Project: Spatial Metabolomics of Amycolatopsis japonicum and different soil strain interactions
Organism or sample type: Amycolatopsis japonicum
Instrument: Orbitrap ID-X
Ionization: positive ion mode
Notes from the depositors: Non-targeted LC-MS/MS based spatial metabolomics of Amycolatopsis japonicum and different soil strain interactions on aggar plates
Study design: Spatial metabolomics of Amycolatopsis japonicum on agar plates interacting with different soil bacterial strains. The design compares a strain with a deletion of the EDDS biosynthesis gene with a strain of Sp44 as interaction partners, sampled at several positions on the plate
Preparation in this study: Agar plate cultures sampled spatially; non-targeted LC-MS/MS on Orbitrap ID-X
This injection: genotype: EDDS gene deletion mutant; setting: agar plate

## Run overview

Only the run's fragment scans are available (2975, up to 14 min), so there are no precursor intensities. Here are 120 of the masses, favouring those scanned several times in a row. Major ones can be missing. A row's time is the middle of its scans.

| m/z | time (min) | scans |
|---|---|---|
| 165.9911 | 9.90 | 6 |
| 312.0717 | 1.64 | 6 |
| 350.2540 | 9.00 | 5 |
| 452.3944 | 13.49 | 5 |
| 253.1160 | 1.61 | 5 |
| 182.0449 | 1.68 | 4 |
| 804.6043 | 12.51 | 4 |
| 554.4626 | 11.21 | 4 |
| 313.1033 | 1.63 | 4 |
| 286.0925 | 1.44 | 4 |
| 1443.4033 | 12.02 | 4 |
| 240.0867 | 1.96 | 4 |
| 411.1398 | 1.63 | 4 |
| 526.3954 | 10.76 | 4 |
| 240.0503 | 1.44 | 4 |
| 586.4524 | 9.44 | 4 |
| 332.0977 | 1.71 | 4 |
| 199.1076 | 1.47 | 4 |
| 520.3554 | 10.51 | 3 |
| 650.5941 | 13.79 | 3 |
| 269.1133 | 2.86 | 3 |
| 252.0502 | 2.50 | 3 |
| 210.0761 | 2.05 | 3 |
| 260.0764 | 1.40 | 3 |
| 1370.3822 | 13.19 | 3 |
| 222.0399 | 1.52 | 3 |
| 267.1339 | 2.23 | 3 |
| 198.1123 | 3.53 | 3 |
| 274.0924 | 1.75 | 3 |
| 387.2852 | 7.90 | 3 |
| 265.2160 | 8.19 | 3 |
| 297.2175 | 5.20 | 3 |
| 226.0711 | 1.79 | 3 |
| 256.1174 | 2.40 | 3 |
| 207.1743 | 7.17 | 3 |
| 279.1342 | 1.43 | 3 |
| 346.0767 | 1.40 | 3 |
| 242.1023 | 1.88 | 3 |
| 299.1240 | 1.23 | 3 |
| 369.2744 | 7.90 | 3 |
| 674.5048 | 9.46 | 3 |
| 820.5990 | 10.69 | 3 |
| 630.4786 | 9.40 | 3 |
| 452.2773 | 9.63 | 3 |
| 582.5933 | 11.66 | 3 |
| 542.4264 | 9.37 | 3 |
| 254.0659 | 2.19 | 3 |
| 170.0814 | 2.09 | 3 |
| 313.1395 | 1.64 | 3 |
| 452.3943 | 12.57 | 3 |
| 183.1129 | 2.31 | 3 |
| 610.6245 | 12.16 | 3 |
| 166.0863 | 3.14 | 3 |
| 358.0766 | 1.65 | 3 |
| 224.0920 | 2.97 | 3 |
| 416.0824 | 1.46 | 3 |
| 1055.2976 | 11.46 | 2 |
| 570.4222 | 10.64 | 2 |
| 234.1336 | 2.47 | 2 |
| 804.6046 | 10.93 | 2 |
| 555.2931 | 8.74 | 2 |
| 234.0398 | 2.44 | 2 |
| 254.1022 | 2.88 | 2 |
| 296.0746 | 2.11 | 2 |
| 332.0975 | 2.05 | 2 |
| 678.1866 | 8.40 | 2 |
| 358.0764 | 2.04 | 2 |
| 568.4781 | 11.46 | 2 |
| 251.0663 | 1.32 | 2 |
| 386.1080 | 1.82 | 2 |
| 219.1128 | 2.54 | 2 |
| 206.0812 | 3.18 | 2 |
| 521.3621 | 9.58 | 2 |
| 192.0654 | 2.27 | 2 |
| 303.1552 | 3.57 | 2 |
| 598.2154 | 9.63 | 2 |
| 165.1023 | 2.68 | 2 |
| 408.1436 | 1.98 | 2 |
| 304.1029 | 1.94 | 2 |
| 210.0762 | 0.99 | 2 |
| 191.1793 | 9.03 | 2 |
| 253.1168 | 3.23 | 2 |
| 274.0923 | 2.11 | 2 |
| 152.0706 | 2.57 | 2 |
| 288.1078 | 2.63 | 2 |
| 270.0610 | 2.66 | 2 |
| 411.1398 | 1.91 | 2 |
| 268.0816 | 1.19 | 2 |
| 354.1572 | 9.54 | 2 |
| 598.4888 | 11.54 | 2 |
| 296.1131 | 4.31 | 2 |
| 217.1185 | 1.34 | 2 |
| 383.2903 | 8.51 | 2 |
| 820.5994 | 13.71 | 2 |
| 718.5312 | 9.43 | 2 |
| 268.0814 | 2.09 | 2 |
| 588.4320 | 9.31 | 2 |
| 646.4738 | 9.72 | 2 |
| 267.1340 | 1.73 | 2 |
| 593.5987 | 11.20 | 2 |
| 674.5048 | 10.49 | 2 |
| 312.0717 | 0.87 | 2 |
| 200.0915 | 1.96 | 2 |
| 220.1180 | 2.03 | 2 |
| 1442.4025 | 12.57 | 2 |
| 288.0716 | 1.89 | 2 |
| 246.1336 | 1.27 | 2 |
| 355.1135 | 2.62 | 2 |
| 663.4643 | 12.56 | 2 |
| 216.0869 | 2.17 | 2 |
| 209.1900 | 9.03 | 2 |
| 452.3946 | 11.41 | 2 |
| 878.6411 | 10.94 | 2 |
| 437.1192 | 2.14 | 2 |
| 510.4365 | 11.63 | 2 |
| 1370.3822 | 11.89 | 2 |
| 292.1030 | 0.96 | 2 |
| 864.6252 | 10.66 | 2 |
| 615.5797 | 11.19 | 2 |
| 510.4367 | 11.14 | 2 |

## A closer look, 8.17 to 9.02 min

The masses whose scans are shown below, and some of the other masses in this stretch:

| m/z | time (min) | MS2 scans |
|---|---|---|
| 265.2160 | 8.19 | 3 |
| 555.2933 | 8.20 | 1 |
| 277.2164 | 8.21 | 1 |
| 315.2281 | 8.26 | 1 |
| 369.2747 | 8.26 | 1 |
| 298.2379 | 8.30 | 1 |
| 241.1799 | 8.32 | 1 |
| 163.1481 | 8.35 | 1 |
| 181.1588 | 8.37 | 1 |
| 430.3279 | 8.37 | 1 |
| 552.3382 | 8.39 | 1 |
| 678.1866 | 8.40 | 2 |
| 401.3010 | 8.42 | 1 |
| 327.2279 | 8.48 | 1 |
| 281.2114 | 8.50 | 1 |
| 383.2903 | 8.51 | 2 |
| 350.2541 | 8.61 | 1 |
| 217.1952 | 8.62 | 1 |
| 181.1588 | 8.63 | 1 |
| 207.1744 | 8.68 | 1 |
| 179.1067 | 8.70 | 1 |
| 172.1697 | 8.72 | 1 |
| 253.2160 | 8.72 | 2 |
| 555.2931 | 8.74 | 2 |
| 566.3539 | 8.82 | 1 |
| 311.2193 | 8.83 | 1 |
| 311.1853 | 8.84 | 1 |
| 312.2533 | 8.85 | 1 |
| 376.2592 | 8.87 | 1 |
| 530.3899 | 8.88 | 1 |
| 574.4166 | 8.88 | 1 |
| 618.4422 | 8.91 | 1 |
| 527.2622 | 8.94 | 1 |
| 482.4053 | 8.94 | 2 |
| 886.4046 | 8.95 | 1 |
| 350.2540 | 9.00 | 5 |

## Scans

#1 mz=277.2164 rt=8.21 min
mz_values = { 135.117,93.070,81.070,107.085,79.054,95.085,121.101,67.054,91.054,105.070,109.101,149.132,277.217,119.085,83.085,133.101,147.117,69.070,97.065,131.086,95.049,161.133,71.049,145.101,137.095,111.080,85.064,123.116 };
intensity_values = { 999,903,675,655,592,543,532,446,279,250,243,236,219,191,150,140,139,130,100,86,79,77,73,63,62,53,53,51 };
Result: Ion formula C18H29O2+; adduct and structure open. Estimated probability 1.00.

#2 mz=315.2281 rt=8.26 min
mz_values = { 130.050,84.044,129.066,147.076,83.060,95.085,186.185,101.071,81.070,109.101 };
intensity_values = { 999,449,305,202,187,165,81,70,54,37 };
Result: Likely 5-amino-5-oxo-2-(undecanoylamino)pentanoic acid, CCCCCCCCCCC(=O)NC(CCC(N)=O)C(=O)O or a close isomer (C16H30N2O4, [M+H]+). Estimated probability 0.71.

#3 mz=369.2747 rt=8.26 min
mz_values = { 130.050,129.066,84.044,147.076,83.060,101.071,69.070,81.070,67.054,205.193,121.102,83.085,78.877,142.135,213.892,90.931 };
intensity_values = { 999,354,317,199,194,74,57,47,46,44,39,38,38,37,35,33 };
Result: C20H37N2O4+; most likely C20H36N2O4 as [M+H]+. No structure assigned. Estimated probability 0.94. Class: Carboxylic acids and derivatives.

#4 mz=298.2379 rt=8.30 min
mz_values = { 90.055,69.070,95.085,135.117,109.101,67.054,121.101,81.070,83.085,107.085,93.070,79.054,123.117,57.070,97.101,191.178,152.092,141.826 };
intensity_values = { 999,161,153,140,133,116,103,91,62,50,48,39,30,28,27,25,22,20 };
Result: A weak lead: FA 14:1 amide of alanine, C17H31NO3, [M+H]+. Estimated probability 0.77.

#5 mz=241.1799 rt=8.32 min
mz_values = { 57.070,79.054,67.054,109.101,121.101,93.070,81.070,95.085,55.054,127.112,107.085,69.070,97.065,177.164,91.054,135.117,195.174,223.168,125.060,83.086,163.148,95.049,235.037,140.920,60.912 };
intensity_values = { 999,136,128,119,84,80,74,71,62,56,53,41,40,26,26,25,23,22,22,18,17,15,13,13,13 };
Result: C14H25O3+; most likely C14H24O3 as [M+H]+. No structure assigned. Estimated probability 0.75.

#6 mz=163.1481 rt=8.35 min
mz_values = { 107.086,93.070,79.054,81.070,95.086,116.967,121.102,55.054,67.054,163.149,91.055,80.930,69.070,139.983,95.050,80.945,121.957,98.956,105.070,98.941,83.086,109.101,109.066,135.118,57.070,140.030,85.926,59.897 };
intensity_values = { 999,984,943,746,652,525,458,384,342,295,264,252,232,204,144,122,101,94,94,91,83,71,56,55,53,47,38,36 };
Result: Ion formula C12H19+; adduct and structure open. Estimated probability 0.99.

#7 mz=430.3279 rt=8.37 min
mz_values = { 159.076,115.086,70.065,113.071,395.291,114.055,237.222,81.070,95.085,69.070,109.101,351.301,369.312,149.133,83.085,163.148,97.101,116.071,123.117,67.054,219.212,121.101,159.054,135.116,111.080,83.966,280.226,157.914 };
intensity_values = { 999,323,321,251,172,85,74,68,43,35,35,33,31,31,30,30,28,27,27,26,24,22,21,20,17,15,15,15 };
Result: Best ion formula, uncertain: C22H44N3O5+. Estimated probability 0.89. Class: Carboxylic acids and derivatives.

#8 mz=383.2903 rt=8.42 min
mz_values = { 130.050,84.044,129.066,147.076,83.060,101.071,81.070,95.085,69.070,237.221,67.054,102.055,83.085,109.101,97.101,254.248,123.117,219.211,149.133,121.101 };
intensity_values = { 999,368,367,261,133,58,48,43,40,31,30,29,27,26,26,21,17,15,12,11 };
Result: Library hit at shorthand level: FA 16:1 amide of glutamine | C21H38N2O4 | [M+H]+.

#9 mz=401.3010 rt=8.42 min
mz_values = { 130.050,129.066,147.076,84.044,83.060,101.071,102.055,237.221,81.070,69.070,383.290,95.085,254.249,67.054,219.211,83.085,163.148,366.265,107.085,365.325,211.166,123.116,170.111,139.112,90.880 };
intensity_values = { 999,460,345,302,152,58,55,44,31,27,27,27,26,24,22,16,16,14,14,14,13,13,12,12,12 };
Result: C21H41N2O5+; most likely C21H40N2O5 as [M+H]+. No structure assigned. Estimated probability 1.00.
Candidates for C21H40N2O5 [M+H]+, with the chance of each: CCCCCCCCC(O)CCCCCCC(=O)NC(CCC(N)=O)C(=O)O (in silico): 0.09; 3-hydroxyhexadecanoyl glutamine, CCCCCCCCCCCCCC(O)CC(=O)NC(CCC(N)=O)C(=O)O (in silico): 0.07; NC(=O)CCC(NC(=O)CCCCCCCCCCCCCCCO)C(=O)O (in silico): 0.05; none of these: 0.79

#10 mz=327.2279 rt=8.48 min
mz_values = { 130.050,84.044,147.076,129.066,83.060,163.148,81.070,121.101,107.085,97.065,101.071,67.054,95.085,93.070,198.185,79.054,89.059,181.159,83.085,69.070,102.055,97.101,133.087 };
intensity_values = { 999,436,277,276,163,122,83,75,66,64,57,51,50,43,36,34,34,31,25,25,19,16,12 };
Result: Ion formula C17H31N2O4+; adduct and structure open. Estimated probability 1.00.

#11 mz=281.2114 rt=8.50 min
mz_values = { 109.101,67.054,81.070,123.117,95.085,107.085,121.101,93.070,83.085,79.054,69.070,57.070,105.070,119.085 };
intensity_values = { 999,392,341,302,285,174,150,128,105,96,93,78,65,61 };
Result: Ion formula C17H29O3+; adduct and structure open. Estimated probability 0.98.

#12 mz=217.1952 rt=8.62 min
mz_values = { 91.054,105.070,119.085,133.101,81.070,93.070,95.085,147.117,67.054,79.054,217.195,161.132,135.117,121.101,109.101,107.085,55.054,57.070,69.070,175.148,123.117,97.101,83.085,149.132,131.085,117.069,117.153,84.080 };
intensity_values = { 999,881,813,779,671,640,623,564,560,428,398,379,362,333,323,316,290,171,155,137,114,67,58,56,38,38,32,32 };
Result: Ion formula C16H25+; adduct and structure open. Estimated probability 0.99.

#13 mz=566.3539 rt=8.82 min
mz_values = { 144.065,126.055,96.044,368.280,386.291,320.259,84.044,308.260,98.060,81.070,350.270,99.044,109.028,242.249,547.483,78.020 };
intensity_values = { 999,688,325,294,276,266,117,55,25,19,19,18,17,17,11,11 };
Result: C27H52NO11+; most likely C27H51NO11 as [M+H]+. No structure assigned. Estimated probability 0.98.

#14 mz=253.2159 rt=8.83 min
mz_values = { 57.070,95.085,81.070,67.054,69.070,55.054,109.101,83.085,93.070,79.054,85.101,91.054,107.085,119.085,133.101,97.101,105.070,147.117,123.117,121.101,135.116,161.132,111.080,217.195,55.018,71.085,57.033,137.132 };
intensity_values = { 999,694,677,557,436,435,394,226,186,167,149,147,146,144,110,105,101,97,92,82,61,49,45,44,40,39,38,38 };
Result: Ion formula C16H29O2+; adduct and structure open. Estimated probability 1.00.

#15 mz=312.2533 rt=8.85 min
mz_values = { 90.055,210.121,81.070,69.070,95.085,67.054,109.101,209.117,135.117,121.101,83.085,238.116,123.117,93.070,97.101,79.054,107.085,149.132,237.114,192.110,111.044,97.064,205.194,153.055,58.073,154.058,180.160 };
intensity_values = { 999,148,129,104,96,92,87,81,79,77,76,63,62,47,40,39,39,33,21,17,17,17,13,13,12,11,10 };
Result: Probably FA 15:1 amide of alanine, C18H33NO3, as [M+H]+. Estimated probability 0.70.

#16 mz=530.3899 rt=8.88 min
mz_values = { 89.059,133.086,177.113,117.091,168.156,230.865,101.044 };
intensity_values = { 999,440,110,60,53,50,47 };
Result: C25H56NO10+; most likely C25H52O10 as [M+NH4]+. No structure assigned. Estimated probability 0.98.
Candidates for C25H52O10 [M+NH4]+, with the chance of each: CCCCCCCCOCC(O)COCCOCCOCCOCCOCCOCCOCCO (in silico): 0.06; CCCCC(CC)COCC(O)COCCOCCOCCOCCOCCOCCOCCO (in silico): 0.04; none of these: 0.90

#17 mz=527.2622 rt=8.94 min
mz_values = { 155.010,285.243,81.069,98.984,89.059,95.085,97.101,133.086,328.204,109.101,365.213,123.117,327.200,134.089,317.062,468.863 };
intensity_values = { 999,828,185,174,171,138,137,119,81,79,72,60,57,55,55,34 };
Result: A weak lead: LPI 14:0, C23H45O12P, [M+H-H2O]+. Estimated probability 0.66.

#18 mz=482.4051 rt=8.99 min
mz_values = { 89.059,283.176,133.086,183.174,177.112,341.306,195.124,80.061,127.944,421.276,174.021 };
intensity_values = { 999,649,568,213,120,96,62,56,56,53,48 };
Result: C25H56NO7+; most likely C25H52O7 as [M+NH4]+. No structure assigned. Estimated probability 0.91.
Candidates for C25H52O7 [M+NH4]+, with the chance of each: CCCCCCCCCCCCCOCCOCCOCCOCCOCCOCCO: 0.28; CCCCCCCCCCCC(C)OCCOCCOCCOCCOCCOCCO (in silico): 0.06; none of these: 0.66

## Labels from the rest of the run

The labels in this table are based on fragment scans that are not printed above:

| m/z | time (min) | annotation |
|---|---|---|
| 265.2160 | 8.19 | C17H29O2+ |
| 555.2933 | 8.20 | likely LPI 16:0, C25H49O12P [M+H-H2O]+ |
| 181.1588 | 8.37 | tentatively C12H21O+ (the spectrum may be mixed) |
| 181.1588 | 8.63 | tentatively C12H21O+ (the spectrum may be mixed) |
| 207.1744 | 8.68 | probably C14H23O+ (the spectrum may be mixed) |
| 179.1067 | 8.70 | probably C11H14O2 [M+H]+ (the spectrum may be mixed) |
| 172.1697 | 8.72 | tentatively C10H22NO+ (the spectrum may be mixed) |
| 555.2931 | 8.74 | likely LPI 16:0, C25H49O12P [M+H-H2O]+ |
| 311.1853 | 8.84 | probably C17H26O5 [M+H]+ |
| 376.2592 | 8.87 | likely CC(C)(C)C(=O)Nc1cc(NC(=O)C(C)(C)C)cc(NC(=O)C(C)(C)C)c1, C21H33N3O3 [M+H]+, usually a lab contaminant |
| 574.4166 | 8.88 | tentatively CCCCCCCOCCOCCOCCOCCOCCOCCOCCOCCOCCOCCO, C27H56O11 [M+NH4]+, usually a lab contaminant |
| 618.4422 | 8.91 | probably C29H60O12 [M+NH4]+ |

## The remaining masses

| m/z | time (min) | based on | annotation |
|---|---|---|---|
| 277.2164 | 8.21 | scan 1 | C18H29O2+ |
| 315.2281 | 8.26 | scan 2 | likely 5-amino-5-oxo-2-(undecanoylamino)pentanoic acid or an isomer, C16H30N2O4 [M+H]+ |
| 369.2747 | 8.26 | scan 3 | probably C20H36N2O4 [M+H]+ |
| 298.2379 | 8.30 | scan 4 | tentatively FA 14:1 amide of alanine, C17H31NO3 [M+H]+ |
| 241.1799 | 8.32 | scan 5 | probably C14H24O3 [M+H]+ |
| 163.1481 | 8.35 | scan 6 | C12H19+ |
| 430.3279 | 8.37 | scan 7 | tentatively C22H44N3O5+ |
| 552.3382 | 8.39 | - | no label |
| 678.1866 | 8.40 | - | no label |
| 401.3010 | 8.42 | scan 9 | probably C21H40N2O5 [M+H]+ |
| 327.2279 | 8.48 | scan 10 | C17H31N2O4+ |
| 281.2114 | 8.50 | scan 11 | C17H29O3+ |
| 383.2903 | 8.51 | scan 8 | putatively FA 16:1 amide of glutamine, C21H38N2O4 [M+H]+ |
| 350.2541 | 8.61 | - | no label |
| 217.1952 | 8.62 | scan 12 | C16H25+ |
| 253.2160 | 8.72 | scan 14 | C16H29O2+ |
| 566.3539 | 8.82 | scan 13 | probably C27H51NO11 [M+H]+ |
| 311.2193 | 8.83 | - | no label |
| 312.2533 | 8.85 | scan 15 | likely FA 15:1 amide of alanine, C18H33NO3 [M+H]+ |
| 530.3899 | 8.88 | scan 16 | probably C25H52O10 [M+NH4]+ |
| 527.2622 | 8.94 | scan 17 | tentatively LPI 14:0, C23H45O12P [M+H-H2O]+ |
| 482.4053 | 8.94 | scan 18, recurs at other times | probably C25H52O7 [M+NH4]+ (perhaps background, or a peak's tail) |
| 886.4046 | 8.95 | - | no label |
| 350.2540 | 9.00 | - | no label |